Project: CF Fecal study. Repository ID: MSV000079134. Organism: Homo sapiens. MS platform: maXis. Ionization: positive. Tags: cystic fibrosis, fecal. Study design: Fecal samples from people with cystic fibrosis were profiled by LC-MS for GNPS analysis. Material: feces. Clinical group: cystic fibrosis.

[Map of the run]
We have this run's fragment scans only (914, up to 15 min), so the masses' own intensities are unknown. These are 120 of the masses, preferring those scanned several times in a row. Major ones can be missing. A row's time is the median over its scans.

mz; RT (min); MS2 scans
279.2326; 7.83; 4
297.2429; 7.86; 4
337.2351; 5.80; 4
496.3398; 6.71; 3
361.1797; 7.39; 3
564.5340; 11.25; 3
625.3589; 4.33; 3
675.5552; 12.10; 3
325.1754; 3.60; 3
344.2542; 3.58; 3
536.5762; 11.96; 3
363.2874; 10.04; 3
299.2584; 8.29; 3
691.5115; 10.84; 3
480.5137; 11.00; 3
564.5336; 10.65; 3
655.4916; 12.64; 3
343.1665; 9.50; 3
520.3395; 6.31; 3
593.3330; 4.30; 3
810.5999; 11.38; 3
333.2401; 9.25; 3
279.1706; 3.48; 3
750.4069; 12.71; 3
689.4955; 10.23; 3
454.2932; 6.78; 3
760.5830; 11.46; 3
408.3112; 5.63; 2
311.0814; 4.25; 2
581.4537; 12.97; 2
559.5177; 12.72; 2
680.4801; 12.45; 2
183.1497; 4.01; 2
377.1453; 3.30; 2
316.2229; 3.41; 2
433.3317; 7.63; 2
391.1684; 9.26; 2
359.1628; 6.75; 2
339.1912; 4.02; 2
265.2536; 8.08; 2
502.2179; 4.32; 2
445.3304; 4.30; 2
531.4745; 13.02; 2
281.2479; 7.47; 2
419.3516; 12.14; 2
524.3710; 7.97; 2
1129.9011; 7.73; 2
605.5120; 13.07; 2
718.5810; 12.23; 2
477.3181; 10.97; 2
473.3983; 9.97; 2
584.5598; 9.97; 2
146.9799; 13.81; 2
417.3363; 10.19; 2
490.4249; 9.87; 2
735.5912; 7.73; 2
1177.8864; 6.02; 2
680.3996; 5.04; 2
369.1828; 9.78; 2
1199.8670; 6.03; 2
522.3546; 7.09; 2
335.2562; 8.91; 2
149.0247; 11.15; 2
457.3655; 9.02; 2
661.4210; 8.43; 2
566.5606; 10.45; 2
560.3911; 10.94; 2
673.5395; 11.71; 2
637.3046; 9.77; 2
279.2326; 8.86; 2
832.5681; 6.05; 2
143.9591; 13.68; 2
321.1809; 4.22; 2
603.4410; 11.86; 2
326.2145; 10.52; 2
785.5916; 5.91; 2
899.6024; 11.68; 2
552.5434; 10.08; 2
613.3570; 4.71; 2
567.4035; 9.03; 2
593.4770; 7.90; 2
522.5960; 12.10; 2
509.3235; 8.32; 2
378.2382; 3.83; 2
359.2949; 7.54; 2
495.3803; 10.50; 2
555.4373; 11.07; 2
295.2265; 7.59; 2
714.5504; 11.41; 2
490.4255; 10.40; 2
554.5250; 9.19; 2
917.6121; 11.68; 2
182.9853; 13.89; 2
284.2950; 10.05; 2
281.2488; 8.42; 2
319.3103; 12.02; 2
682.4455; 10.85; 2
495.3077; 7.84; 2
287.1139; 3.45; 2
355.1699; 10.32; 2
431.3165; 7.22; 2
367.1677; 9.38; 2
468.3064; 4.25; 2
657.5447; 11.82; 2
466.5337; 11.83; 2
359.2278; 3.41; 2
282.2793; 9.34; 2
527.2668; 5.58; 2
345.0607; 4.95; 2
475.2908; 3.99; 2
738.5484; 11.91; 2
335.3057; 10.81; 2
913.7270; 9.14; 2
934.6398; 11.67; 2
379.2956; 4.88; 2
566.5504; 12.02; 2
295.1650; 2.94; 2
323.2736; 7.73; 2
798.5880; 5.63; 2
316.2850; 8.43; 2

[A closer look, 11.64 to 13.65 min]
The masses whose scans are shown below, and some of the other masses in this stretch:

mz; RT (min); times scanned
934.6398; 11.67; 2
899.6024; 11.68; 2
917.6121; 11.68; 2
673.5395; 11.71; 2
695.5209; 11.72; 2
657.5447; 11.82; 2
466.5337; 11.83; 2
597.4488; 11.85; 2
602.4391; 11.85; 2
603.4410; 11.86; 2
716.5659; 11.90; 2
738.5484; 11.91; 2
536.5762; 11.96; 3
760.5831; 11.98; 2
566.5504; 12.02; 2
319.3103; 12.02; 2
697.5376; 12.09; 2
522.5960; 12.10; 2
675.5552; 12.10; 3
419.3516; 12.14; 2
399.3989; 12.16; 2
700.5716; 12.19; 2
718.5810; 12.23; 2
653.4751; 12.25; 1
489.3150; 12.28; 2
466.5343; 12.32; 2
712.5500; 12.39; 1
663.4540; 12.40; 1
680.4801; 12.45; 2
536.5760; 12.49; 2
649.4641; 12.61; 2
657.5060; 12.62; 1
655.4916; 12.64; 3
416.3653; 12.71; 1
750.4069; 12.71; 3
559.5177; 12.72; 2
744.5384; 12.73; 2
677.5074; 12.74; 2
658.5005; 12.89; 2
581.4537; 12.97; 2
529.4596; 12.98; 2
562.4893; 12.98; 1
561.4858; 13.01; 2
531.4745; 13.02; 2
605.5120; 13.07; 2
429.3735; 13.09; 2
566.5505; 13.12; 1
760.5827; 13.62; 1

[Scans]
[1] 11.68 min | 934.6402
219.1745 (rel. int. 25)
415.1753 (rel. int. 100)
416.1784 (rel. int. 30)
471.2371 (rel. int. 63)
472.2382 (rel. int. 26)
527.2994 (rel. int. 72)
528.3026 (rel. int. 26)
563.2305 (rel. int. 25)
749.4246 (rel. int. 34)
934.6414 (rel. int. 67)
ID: [M+NH4]+ of C56H84O10; a weak lead is CC(C)(C)c1cc(CCC(=O)OCC(CO)(COC(=O)CCc2cc(C(C)(C)C)c(O)c(C(C)(C)C)c2)COC(=O)CCc2cc(C(C)(C)C)c(O)c(C(C)(C)C)c2)cc(C(C)(C)C)c1O or something close to it. Another ion of the same compound would help confirm this.
Peak assignments: 934.6414 = precursor | 749.4246 = C44H61O10+ | 527.2994 = C31H43O7+ | 471.2371 = C27H35O7+ | 415.1753 = C23H27O7+ | 219.1745 = C15H23O+

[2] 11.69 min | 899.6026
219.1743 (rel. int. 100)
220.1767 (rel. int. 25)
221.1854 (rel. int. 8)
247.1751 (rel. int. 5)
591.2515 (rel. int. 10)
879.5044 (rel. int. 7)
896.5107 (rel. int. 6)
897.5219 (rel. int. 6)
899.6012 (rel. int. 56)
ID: Ion formula probably C56H83O9+. Another ion of the same compound would help confirm this.
Peak assignments: 899.6012 = precursor | 219.1743 = C15H23O+

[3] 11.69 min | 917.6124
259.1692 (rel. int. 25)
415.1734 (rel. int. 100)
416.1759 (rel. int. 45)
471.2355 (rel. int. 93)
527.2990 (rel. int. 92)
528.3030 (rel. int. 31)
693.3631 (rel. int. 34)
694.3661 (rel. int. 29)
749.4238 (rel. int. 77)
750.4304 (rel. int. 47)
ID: Elutes with scan 1, and the two masses fit one molecule, C56H84O10, as [M+NH4]+ there and [M+H]+ here. Tentatively CC(C)(C)c1cc(CCC(=O)OCC(CO)(COC(=O)CCc2cc(C(C)(C)C)c(O)c(C(C)(C)C)c2)COC(=O)CCc2cc(C(C)(C)C)c(O)c(C(C)(C)C)c2)cc(C(C)(C)C)c1O (C56H84O10, [M+H]+).
Chance of each structure for C56H84O10 [M+H]+: CC(C)(C)c1cc(CCC(=O)OCC(CO)(COC(=O)CCc2cc(C(C)(C)C)c(O)c(C(C)(C)C)c2)COC(=O)CCc2cc(C(C)(C)C)c(O)c(C(C)(C)C)c2)cc(C(C)(C)C)c1O (0.65) | none of these (0.35)
Peak assignments: 750.4304 = C44H62O10+• | 749.4238 = C44H61O10+ | 693.3631 = C40H53O10+ | 527.2990 = C31H43O7+ | 471.2355 = C27H35O7+ | 415.1734 = C23H27O7+ | 259.1692 = C17H23O2+

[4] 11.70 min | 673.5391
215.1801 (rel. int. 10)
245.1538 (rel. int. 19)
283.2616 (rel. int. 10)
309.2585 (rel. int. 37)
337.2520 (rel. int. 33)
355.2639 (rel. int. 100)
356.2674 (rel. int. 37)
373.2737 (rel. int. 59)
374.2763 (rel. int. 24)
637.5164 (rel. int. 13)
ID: Ion C42H73O6+, likely [M+H]+ of C42H72O6; structure open. Class: Steroids and steroid derivatives.
Peak assignments: 637.5164 = C42H69O4+ | 373.2737 = C24H37O3+ | 355.2639 = C24H35O2+ | 337.2520 = C24H33O+ | 309.2585 = C23H33+ | 283.2616 = C18H35O2+ | 245.1538 = C16H21O2+ | 215.1801 = C16H23+

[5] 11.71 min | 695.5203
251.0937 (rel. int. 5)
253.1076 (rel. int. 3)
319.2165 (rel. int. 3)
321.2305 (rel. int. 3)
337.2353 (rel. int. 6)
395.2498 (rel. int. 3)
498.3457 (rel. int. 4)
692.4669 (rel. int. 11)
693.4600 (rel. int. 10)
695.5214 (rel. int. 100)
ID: Appears at about the same time as scan 4, and the two masses fit one molecule, C42H72O6, as [M+H]+ there and [M+Na]+ here. That would make the ion C42H72NaO6+.

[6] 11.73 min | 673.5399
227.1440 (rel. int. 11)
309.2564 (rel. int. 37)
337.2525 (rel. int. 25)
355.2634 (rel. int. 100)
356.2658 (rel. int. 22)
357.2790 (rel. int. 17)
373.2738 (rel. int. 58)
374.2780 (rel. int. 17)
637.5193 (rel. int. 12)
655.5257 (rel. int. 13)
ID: Ion C42H73O6+, likely [M+H]+ of C42H72O6; structure open. Class: Steroids and steroid derivatives.
Peak assignments: 637.5193 = C42H69O4+ | 373.2738 = C24H37O3+ | 357.2790 = C24H37O2+ | 355.2634 = C24H35O2+ | 337.2525 = C24H33O+ | 309.2564 = C23H33+ | 227.1440 = C16H19O+

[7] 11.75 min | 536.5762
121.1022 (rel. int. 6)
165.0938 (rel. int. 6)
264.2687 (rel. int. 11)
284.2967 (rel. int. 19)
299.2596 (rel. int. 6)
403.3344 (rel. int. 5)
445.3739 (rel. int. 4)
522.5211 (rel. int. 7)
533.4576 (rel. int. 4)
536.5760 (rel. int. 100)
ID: Ion formula probably C36H74NO+.

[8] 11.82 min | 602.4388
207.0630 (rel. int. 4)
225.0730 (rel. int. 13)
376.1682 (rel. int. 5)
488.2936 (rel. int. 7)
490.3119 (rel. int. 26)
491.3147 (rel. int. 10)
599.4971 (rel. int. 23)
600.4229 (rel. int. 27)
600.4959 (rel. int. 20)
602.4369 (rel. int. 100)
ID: Ion formula probably C34H61NNaO6+. A better scan would help confirm this.

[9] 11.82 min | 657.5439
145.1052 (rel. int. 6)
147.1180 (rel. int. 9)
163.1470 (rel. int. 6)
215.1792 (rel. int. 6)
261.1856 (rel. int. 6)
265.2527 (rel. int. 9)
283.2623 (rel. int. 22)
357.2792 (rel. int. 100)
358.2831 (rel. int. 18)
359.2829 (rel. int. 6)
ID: Ion C42H73O5+, likely [M+H]+ of C42H72O5; structure open. Class: Steroids and steroid derivatives.
Peak assignments: 357.2792 = C24H37O2+ | 283.2623 = C18H35O2+ | 265.2527 = C18H33O+ | 261.1856 = C17H25O2+ | 215.1792 = C16H23+

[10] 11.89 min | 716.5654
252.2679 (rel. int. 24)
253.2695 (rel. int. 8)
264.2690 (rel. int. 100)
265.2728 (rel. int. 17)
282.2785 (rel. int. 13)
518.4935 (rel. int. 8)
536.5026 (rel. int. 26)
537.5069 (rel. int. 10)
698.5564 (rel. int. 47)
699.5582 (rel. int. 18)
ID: Ion C40H78NO9+, likely [M+H]+ of C40H77NO9; structure open.
Peak assignments: 698.5564 = C40H76NO8+ | 536.5026 = C34H66NO3+ | 518.4935 = C34H64NO2+ | 282.2785 = C18H36NO+ | 264.2690 = C18H34N+ | 252.2679 = C17H34N+

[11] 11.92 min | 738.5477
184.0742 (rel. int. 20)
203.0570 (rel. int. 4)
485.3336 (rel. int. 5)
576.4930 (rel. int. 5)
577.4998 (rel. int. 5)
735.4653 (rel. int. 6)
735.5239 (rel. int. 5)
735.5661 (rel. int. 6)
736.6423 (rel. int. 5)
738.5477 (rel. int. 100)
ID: Appears at about the same time as scan 10, and together they fit one molecule, C40H77NO9, as [M+H]+ there and [M+Na]+ here. Going by this scan only: ether phosphatidylcholine; PC O-34:5; C42H76NO7P; [M+H]+.
Peak assignments: 738.5477 = precursor | 577.4998 = C40H65O2+ | 203.0570 = C11H9NO3+• | 184.0742 = C5H15NO4P+

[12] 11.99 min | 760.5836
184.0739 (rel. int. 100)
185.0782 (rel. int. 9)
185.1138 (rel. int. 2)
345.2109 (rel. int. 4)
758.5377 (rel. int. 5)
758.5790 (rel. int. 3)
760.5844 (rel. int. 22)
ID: PC 34:1, C42H82NO8P, [M+H]+; phosphatidylcholine by its class-specific fragments.
Peak assignments: 184.0739 = C5H15NO4P+

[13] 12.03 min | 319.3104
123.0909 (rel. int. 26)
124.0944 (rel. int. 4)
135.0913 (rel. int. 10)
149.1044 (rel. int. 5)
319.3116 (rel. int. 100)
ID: Composition C21H39N2+; not identified further.
Chance of each structure for C21H39N2 [M]+: N,N-dimethyl-1-tetradecylpyridin-1-ium-4-amine, CCCCCCCCCCCCCC[n+]1ccc(N(C)C)cc1 (0.12) | none of these (0.88)
Peak assignments: 319.3116 = precursor | 135.0913 = C8H11N2+ | 123.0909 = C7H11N2+

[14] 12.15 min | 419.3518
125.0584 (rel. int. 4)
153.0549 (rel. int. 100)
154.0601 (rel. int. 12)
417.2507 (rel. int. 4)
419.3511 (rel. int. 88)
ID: Ion C27H47O3+, likely [M+H]+ of C27H46O3; structure open.
Chance of each structure for C27H46O3 [M+H]+: CCCCCCCCCCCCCCCCCCCCC1=CC(=O)C=C(OC)C1=O (in silico) (0.08) | COc1c(O)cc(O)cc1CCC(C)CCCC(C)CCCC(C)CCC=C(C)C (0.04) | none of these (0.88)
Peak assignments: 419.3511 = precursor | 153.0549 = C8H9O3+

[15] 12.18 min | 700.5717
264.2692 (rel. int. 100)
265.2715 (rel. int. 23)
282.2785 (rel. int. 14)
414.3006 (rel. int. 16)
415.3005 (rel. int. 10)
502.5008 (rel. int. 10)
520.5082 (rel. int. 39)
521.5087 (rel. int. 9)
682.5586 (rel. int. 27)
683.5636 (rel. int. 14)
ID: The fragments point to hexosylceramide: HexCer 18:1;O2/16:0, C40H77NO8, [M+H]+.
Peak assignments: 682.5586 = C40H76NO7+ | 520.5082 = C34H66NO2+ | 502.5008 = C34H64NO+ | 282.2785 = C18H36NO+ | 264.2692 = C18H34N+

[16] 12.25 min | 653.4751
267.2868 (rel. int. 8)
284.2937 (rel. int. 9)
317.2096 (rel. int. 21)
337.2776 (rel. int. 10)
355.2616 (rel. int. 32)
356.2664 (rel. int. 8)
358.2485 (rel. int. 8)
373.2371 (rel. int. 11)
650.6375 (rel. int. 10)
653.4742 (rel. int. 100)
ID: Ranked ion formulas (unconfirmed): C36H65N2O8+ 0.10.

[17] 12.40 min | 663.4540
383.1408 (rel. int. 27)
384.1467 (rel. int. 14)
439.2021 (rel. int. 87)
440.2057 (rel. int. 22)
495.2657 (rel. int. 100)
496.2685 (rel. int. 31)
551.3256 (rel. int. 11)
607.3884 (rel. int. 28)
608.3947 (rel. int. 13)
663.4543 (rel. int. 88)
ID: Tris(2,4-di-tert-butylphenyl)phosphate, C42H63O4P, [M+H]+, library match (level 2). SMILES CC(C)(C)c1ccc(OP(=O)(Oc2ccc(C(C)(C)C)cc2C(C)(C)C)Oc2ccc(C(C)(C)C)cc2C(C)(C)C)c(C(C)(C)C)c1.
Peak assignments: 663.4543 = precursor | 607.3884 = C38H56O4P+ | 551.3256 = C34H48O4P+ | 495.2657 = C30H40O4P+ | 439.2021 = C26H32O4P+ | 384.1467 = C22H25O4P+• | 383.1408 = C22H24O4P+

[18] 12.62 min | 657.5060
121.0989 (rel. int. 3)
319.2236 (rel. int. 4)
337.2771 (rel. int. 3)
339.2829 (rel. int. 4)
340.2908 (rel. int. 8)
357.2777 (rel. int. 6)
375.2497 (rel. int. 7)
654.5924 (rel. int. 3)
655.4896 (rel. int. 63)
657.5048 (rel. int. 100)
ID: Composition C39H70NaO6+; not identified further.

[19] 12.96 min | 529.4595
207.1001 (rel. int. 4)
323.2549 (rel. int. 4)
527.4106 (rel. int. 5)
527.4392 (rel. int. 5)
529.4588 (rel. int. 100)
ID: Ion formula probably C33H62NaO3+. Another ion of the same compound would help confirm this.

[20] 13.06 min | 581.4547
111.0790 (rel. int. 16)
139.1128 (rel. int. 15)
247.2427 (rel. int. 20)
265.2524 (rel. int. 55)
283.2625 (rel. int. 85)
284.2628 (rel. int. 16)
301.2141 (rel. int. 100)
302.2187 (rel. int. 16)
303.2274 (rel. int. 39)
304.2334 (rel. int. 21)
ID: Unassigned.

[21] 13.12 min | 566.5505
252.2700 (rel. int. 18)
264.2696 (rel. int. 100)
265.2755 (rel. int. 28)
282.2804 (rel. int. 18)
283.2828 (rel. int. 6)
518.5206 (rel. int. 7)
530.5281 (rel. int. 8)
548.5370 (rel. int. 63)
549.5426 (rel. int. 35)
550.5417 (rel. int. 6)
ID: [M+H]+ of Cer 18:1;O2/18:0, C36H71NO3 (rule-based lipid annotation).
Peak assignments: 548.5370 = C36H70NO2+ | 530.5281 = C36H68NO+ | 282.2804 = C18H36NO+ | 264.2696 = C18H34N+

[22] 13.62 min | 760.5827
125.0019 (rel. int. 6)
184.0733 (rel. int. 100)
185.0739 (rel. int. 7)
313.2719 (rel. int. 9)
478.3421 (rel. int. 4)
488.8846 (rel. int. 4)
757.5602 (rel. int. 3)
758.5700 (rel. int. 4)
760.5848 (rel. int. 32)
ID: PC 34:1, C42H82NO8P, [M+H]+; phosphatidylcholine by its class-specific fragments.
Peak assignments: 760.5848 = precursor | 184.0733 = C5H15NO4P+

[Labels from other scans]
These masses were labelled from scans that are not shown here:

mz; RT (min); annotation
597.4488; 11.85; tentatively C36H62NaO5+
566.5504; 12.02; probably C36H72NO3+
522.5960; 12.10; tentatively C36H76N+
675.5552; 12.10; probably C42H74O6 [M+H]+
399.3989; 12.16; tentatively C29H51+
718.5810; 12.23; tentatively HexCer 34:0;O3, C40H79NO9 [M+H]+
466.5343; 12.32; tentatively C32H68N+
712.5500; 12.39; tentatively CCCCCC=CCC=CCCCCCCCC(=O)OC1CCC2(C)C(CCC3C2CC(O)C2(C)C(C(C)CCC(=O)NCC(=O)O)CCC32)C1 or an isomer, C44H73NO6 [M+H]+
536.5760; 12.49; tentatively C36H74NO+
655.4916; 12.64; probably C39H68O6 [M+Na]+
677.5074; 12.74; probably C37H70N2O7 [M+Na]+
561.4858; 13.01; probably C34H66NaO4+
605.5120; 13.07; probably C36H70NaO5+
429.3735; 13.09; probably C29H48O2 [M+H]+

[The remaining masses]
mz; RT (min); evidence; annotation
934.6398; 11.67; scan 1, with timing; probably [M+NH4]+ of the molecule that gives 917.6121 (C56H84O10), usually a lab contaminant
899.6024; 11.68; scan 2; tentatively C56H83O9+
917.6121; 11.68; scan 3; tentatively CC(C)(C)c1cc(CCC(=O)OCC(CO)(COC(=O)CCc2cc(C(C)(C)C)c(O)c(C(C)(C)C)c2)COC(=O)CCc2cc(C(C)(C)C)c(O)c(C(C)(C)C)c2)cc(C(C)(C)C)c1O, C56H84O10 [M+H]+, usually a lab contaminant
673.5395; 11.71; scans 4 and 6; probably C42H72O6 [M+H]+
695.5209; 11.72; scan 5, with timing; probably [M+Na]+ of the molecule that gives 673.5395 (C42H72O6)
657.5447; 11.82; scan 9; probably C42H72O5 [M+H]+
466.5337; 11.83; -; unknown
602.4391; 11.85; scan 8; tentatively C34H61NNaO6+
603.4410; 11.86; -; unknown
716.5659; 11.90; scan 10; probably C40H77NO9 [M+H]+
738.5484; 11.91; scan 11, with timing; PC O-34:5, C42H76NO7P [M+H]+, though it may just be [M+Na]+ of the molecule that gives 716.5659 (C40H77NO9)
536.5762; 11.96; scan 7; tentatively C36H74NO+
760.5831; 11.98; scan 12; PC 34:1, C42H82NO8P [M+H]+
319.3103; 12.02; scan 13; C21H39N2+
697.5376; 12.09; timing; probably [M+Na]+ of the molecule that gives 675.5552 (C42H74O6)
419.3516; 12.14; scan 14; probably C27H46O3 [M+H]+
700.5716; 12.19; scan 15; HexCer 18:1;O2/16:0, C40H77NO8 [M+H]+
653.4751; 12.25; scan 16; unknown
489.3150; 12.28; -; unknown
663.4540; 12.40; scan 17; putatively Tris(2,4-di-tert-butylphenyl)phosphate, C42H63O4P [M+H]+, usually a lab contaminant
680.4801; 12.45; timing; probably [M+NH4]+ of the molecule that gives 663.4540 (putatively Tris(2,4-di-tert-butylphenyl)phosphate), usually a lab contaminant
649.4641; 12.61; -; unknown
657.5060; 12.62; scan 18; probably C39H70NaO6+
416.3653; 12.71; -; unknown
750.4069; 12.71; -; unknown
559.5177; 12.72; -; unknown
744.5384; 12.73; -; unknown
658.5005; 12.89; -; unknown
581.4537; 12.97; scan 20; unknown
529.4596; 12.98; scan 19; tentatively C33H62NaO3+
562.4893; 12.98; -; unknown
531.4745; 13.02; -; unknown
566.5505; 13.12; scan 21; Cer 18:1;O2/18:0, C36H71NO3 [M+H]+
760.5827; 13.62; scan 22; PC 34:1, C42H82NO8P [M+H]+

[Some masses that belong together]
- At 11.68 min, 2 masses probably come from one molecule, tentatively CC(C)(C)c1cc(CCC(=O)OCC(CO)(COC(=O)CCc2cc(C(C)(C)C)c(O)c(C(C)(C)C)c2)COC(=O)CCc2cc(C(C)(C)C)c(O)c(C(C)(C)C)c2)cc(C(C)(C)C)c1O (C56H84O10), usually a lab contaminant: 917.6121 [M+H]+ and 934.6398 [M+NH4]+.
- At 11.71 min, 2 masses probably come from one molecule, C42H72O6: 673.5395 [M+H]+ and 695.5209 [M+Na]+.
- At 12.10 min, 2 masses probably come from one molecule, C42H74O6: 675.5552 [M+H]+ and 697.5376 [M+Na]+.
- At 12.40 min, 2 masses probably come from one molecule, putatively Tris(2,4-di-tert-butylphenyl)phosphate (C42H63O4P), usually a lab contaminant: 663.4540 [M+H]+ and 680.4801 [M+NH4]+.